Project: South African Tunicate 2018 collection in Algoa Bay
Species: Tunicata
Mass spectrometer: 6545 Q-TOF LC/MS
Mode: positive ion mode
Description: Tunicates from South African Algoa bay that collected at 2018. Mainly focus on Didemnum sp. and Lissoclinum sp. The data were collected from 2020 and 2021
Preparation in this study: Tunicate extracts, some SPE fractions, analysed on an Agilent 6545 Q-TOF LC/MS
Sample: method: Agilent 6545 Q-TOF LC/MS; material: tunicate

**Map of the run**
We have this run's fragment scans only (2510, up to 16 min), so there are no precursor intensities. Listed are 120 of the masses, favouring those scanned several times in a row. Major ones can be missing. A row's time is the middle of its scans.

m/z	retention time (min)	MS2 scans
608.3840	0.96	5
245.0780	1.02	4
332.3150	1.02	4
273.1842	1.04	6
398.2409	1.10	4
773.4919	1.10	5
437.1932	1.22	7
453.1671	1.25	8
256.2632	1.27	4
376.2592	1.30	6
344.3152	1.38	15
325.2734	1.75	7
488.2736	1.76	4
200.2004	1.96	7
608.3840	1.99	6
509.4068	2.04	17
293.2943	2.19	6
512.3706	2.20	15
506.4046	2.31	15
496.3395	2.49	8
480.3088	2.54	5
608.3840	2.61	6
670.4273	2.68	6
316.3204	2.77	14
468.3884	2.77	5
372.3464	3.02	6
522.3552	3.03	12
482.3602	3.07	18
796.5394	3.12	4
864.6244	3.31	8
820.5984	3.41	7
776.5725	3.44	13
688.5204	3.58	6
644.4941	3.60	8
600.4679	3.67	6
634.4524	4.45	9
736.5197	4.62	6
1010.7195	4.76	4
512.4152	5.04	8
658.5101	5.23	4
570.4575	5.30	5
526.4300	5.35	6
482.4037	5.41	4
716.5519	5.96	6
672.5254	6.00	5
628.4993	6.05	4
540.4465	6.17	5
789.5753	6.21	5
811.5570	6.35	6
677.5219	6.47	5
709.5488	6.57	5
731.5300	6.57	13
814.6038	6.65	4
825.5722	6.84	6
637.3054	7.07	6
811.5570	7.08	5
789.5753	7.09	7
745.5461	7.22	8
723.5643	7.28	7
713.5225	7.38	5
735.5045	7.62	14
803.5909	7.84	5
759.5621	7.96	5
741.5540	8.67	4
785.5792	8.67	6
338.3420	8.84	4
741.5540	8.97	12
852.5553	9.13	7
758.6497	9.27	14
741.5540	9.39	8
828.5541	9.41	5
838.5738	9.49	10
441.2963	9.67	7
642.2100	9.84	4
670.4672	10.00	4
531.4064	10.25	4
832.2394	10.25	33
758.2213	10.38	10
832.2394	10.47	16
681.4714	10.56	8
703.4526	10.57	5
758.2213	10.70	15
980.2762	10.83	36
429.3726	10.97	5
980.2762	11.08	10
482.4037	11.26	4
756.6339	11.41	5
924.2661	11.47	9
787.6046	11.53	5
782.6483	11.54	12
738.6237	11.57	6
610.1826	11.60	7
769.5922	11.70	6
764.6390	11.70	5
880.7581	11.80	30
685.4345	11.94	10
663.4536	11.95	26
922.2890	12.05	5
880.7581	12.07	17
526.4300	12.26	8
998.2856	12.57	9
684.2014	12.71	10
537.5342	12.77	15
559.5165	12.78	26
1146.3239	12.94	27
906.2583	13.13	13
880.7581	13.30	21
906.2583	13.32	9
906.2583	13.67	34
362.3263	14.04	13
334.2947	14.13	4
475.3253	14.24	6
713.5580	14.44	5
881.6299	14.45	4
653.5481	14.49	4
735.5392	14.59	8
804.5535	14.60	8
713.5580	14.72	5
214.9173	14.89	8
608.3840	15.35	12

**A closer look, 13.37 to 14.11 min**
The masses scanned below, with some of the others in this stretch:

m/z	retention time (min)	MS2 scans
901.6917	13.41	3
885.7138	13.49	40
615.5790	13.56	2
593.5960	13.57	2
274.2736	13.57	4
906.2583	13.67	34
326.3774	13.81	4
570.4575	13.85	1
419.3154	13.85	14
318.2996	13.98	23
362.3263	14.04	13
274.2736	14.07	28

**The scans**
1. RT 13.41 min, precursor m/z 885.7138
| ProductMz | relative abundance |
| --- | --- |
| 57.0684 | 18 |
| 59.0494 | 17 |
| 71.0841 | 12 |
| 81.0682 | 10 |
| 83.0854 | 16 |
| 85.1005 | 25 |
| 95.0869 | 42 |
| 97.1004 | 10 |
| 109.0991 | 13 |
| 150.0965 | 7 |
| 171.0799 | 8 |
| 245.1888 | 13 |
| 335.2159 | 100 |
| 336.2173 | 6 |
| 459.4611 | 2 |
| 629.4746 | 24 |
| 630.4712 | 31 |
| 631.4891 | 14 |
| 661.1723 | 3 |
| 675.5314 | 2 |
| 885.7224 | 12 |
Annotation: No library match. No confident formula. By mass alone: 97.1004 C7H13+, 85.1005 C6H13+, 83.0854 C6H11+, 59.0494 C3H7O+.

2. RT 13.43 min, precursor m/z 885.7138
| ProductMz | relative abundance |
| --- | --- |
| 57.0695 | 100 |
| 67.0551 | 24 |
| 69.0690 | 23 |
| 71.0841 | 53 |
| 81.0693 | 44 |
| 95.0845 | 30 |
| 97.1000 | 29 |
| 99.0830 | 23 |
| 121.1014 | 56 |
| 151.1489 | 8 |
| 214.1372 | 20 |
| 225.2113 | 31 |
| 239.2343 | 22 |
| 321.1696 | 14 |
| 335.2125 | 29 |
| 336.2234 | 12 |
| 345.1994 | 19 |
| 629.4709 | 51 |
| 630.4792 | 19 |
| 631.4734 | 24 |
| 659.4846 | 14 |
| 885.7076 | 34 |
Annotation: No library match. No confident formula. By mass alone: 121.1014 C9H13+, 81.0693 C6H9+, 69.0690 C5H9+, 67.0551 C5H7+, 57.0695 C4H9+.

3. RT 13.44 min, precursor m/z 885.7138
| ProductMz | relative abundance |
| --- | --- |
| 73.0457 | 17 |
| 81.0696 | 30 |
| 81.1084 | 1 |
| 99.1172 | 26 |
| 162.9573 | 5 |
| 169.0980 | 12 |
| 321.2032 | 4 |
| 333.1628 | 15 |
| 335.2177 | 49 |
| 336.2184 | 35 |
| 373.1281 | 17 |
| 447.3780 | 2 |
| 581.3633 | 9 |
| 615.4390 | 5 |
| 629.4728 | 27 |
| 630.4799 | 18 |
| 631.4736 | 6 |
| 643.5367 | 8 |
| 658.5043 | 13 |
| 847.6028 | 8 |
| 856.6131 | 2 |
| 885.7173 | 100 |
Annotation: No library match. No confident formula. By mass alone: 99.1172 C7H15+, 81.0696 C6H9+.

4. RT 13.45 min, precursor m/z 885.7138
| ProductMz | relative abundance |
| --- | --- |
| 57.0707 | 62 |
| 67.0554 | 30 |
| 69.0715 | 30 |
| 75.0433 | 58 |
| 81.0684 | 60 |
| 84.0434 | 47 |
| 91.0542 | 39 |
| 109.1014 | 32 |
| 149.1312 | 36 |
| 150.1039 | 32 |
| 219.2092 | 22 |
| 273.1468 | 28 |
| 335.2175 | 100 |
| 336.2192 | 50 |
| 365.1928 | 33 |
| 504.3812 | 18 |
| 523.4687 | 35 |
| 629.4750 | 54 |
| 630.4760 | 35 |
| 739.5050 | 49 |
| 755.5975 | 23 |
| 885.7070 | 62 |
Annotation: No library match. No confident formula. By mass alone: 109.1014 C8H13+, 91.0542 C7H7+, 75.0433 C3H7O2+, 57.0707 C4H9+. Often a marker: 91.0542 (benzyl or tropylium); isomers are possible.

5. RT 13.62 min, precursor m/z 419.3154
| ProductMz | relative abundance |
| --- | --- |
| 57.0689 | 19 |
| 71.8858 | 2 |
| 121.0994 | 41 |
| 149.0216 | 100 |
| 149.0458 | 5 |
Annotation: Best ion formula, uncertain: C26H43O4+. Much of the strong signal is not assigned to this ion.

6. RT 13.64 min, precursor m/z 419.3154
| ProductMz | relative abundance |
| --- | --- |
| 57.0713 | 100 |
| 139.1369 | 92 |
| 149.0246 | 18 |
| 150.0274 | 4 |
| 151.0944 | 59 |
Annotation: Ion formula C26H43O4+; adduct and structure open. A better scan would help confirm this.

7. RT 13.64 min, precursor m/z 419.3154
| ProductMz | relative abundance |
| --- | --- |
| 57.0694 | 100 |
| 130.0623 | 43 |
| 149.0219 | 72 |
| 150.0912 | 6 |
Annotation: Likely formula C26H42O4 ([M+H]+, ion C26H43O4+). Likely class: Benzene and substituted derivatives.
Structure candidates for C26H42O4 [M+H]+, most likely first: Diisononyl phthalate, CC(C)CCCCCCOC(=O)c1ccccc1C(=O)OCCCCCCC(C)C 26% | Bis(3,5,5-trimethylhexyl) phthalate, CC(CCOC(=O)c1ccccc1C(=O)OCCC(C)CC(C)(C)C)CC(C)(C)C 8% | Octyl decyl phthalate, CCCCCCCCCCOC(=O)c1ccccc1C(=O)OCCCCCCCC 6% | bis(4,5,5-trimethylhexyl) benzene-1,2-dicarboxylate, CC(CCCOC(=O)c1ccccc1C(=O)OCCCC(C)C(C)(C)C)C(C)(C)C 4% | Dinonyl phthalate, CCCCCCCCCOC(=O)c1ccccc1C(=O)OCCCCCCCCC 4% | not listed 52%

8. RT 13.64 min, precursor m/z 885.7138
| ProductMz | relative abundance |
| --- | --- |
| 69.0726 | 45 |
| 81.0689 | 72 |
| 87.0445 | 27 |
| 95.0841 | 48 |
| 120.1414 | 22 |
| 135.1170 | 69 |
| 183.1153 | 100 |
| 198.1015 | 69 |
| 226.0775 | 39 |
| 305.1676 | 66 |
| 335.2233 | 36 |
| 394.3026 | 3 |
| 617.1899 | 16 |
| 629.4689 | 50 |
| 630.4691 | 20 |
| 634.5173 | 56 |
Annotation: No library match. No confident formula. By mass alone: 135.1170 C10H15+, 87.0445 C4H7O2+, 81.0689 C6H9+.

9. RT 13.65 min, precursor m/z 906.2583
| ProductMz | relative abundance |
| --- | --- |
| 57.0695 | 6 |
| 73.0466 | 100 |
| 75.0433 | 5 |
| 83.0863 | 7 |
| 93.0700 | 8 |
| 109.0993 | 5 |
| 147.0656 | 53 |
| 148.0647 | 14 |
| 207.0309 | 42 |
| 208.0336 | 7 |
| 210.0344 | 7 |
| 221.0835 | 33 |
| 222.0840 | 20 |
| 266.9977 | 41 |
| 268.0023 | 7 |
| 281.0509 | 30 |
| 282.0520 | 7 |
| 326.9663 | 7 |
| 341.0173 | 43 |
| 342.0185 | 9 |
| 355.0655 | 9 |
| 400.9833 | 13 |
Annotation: Reads as siloxane background ion.

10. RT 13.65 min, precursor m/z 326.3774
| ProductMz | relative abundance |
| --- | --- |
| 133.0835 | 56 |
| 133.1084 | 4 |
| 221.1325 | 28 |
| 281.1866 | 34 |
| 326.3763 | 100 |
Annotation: Best ion formula, uncertain: C22H48N+. A better scan would help confirm this. Much of the strong signal is not assigned to this ion.

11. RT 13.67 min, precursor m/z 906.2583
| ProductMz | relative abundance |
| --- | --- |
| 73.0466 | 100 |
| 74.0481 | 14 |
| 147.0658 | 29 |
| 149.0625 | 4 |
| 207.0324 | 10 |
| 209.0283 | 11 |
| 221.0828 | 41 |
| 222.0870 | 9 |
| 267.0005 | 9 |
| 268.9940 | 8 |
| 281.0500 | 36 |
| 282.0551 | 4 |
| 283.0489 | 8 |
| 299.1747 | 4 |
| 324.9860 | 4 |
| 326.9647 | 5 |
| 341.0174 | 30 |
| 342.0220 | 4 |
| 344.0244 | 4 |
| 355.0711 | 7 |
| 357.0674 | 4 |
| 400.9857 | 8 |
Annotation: Reads as siloxane background ion.

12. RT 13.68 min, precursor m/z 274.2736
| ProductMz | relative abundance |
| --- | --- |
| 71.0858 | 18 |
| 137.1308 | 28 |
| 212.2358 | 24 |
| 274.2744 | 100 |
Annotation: Best ion formula, uncertain: C16H36NO2+.

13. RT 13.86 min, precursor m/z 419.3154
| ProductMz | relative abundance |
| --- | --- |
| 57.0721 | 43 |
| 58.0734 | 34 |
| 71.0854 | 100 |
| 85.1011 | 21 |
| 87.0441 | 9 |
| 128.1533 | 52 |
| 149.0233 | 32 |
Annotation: Likely formula C26H42O4 ([M+H]+, ion C26H43O4+). Likely class: Benzene and substituted derivatives.

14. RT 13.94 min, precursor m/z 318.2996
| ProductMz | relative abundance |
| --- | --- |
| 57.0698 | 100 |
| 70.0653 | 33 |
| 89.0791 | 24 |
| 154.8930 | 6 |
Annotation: Ion formula C18H40NO3+; adduct and structure open.

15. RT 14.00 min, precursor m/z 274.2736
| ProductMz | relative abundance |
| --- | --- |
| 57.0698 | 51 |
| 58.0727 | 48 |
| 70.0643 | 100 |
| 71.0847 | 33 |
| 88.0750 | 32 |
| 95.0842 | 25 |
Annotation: Peaks explained: 71.0847 C5H11+, 57.0698 C4H9+. Ion formula C16H36NO2+; adduct and structure open.

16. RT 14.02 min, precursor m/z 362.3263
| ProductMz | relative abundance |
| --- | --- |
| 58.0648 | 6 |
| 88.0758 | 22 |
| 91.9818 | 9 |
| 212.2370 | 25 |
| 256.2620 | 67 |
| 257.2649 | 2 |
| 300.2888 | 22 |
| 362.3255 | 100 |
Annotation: Assigned ions: 256.2620 C16H34NO+, 212.2370 C14H30N+. Likely formula C20H43NO4 ([M+H]+, ion C20H44NO4+).
Structure candidates for C20H43NO4 [M+H]+, most likely first: CCCCCCCCCCCCN(CCO)CCOCCOCCO (in silico) 18% | CCCCCCCCCCCCN(CCOCCO)CCOCCO 8% | not listed 74%

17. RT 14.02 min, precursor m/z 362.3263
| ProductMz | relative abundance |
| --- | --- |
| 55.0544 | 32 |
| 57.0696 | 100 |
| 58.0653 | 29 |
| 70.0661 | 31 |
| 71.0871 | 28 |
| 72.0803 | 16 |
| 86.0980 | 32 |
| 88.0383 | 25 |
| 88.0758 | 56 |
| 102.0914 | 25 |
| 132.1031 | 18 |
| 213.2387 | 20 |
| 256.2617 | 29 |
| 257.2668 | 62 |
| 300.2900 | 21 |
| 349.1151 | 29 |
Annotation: Peaks explained: 102.0914 C5H12NO+, 88.0758 C4H10NO+, 88.0383 C3H6NO2+, 58.0653 C3H8N+, 57.0696 C4H9+, 55.0544 C4H7+. Ion formula C20H44NO4+; adduct and structure open.
Structure candidates for C20H43NO4 [M+H]+, most likely first: CCCCCCCCCCCCN(CCOCCO)CCOCCO 30% | not listed 70%

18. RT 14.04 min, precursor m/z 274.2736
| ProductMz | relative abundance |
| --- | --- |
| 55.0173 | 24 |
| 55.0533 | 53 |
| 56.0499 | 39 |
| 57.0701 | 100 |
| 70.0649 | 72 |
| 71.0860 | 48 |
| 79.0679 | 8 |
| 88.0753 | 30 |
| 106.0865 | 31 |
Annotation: Fragments: 71.0860 C5H11+, 57.0701 C4H9+, 55.0533 C4H7+, 55.0173 C3H3O+. Ion formula C16H36NO2+; adduct and structure open.

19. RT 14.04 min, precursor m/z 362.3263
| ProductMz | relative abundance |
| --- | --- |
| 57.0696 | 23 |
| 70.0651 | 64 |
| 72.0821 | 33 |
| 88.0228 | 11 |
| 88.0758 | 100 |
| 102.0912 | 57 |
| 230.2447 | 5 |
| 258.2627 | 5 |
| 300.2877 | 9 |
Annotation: Assigned product ions: 88.0758 C4H10NO+, 70.0651 C4H8N+. Ion formula C20H44NO4+; adduct and structure open.
Structure candidates, most likely first: CCCCCCCCCCCCN(CCOCCO)CCOCCO as [M+H]+ 22% | CCCCCCCCCCCC[N+](CCO)(CCO)CCOCCO as [M]+ (in silico) 7% | not listed 71%

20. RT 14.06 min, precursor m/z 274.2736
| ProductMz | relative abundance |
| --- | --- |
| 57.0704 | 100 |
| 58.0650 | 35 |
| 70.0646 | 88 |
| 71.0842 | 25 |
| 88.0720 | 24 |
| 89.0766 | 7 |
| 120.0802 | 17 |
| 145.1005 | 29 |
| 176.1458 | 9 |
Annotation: Assigned ions: 70.0646 C4H8N+, 58.0650 C3H8N+, 57.0704 C4H9+. Ion formula C16H36NO2+; adduct and structure open.
Structure candidates, most likely first: Lauryldiethanolamine, CCCCCCCCCCCCN(CCO)CCO as [M+H]+ 16% | 2-[2-ethyldecyl(2-hydroxyethyl)amino]ethanol, CCCCCCCCC(CC)CN(CCO)CCO as [M+H]+ 5% | Palmitic acid, CCCCCCCCCCCCCCCC(=O)O as [M+NH4]+ 4% | not listed 75%

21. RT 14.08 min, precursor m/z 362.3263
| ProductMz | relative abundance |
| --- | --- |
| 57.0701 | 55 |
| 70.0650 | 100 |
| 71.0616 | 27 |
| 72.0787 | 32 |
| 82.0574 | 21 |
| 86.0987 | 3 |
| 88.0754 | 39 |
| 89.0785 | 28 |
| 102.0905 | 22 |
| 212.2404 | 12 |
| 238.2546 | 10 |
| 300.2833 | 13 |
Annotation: Fragments: 102.0905 C5H12NO+, 88.0754 C4H10NO+, 70.0650 C4H8N+, 57.0701 C4H9+. Ion formula C20H44NO4+; adduct and structure open.

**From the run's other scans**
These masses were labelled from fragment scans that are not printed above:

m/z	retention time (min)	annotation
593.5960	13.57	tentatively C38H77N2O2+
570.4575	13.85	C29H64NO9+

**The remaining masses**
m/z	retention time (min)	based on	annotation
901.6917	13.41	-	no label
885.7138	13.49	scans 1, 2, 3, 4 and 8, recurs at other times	no label (perhaps background, or a peak's tail)
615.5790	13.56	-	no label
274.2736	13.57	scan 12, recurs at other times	tentatively C16H36NO2+ (perhaps background, or a peak's tail)
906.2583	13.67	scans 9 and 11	probably a siloxane background ion
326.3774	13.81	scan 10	tentatively C22H48N+ (the spectrum may be mixed)
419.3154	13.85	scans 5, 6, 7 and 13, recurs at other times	probably C26H42O4 [M+H]+ (perhaps background, or a peak's tail)
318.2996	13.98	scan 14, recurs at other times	C18H40NO3+ (perhaps background, or a peak's tail)
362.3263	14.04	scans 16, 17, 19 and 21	probably C20H43NO4 [M+H]+
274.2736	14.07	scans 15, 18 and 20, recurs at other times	C16H36NO2+ (perhaps background, or a peak's tail)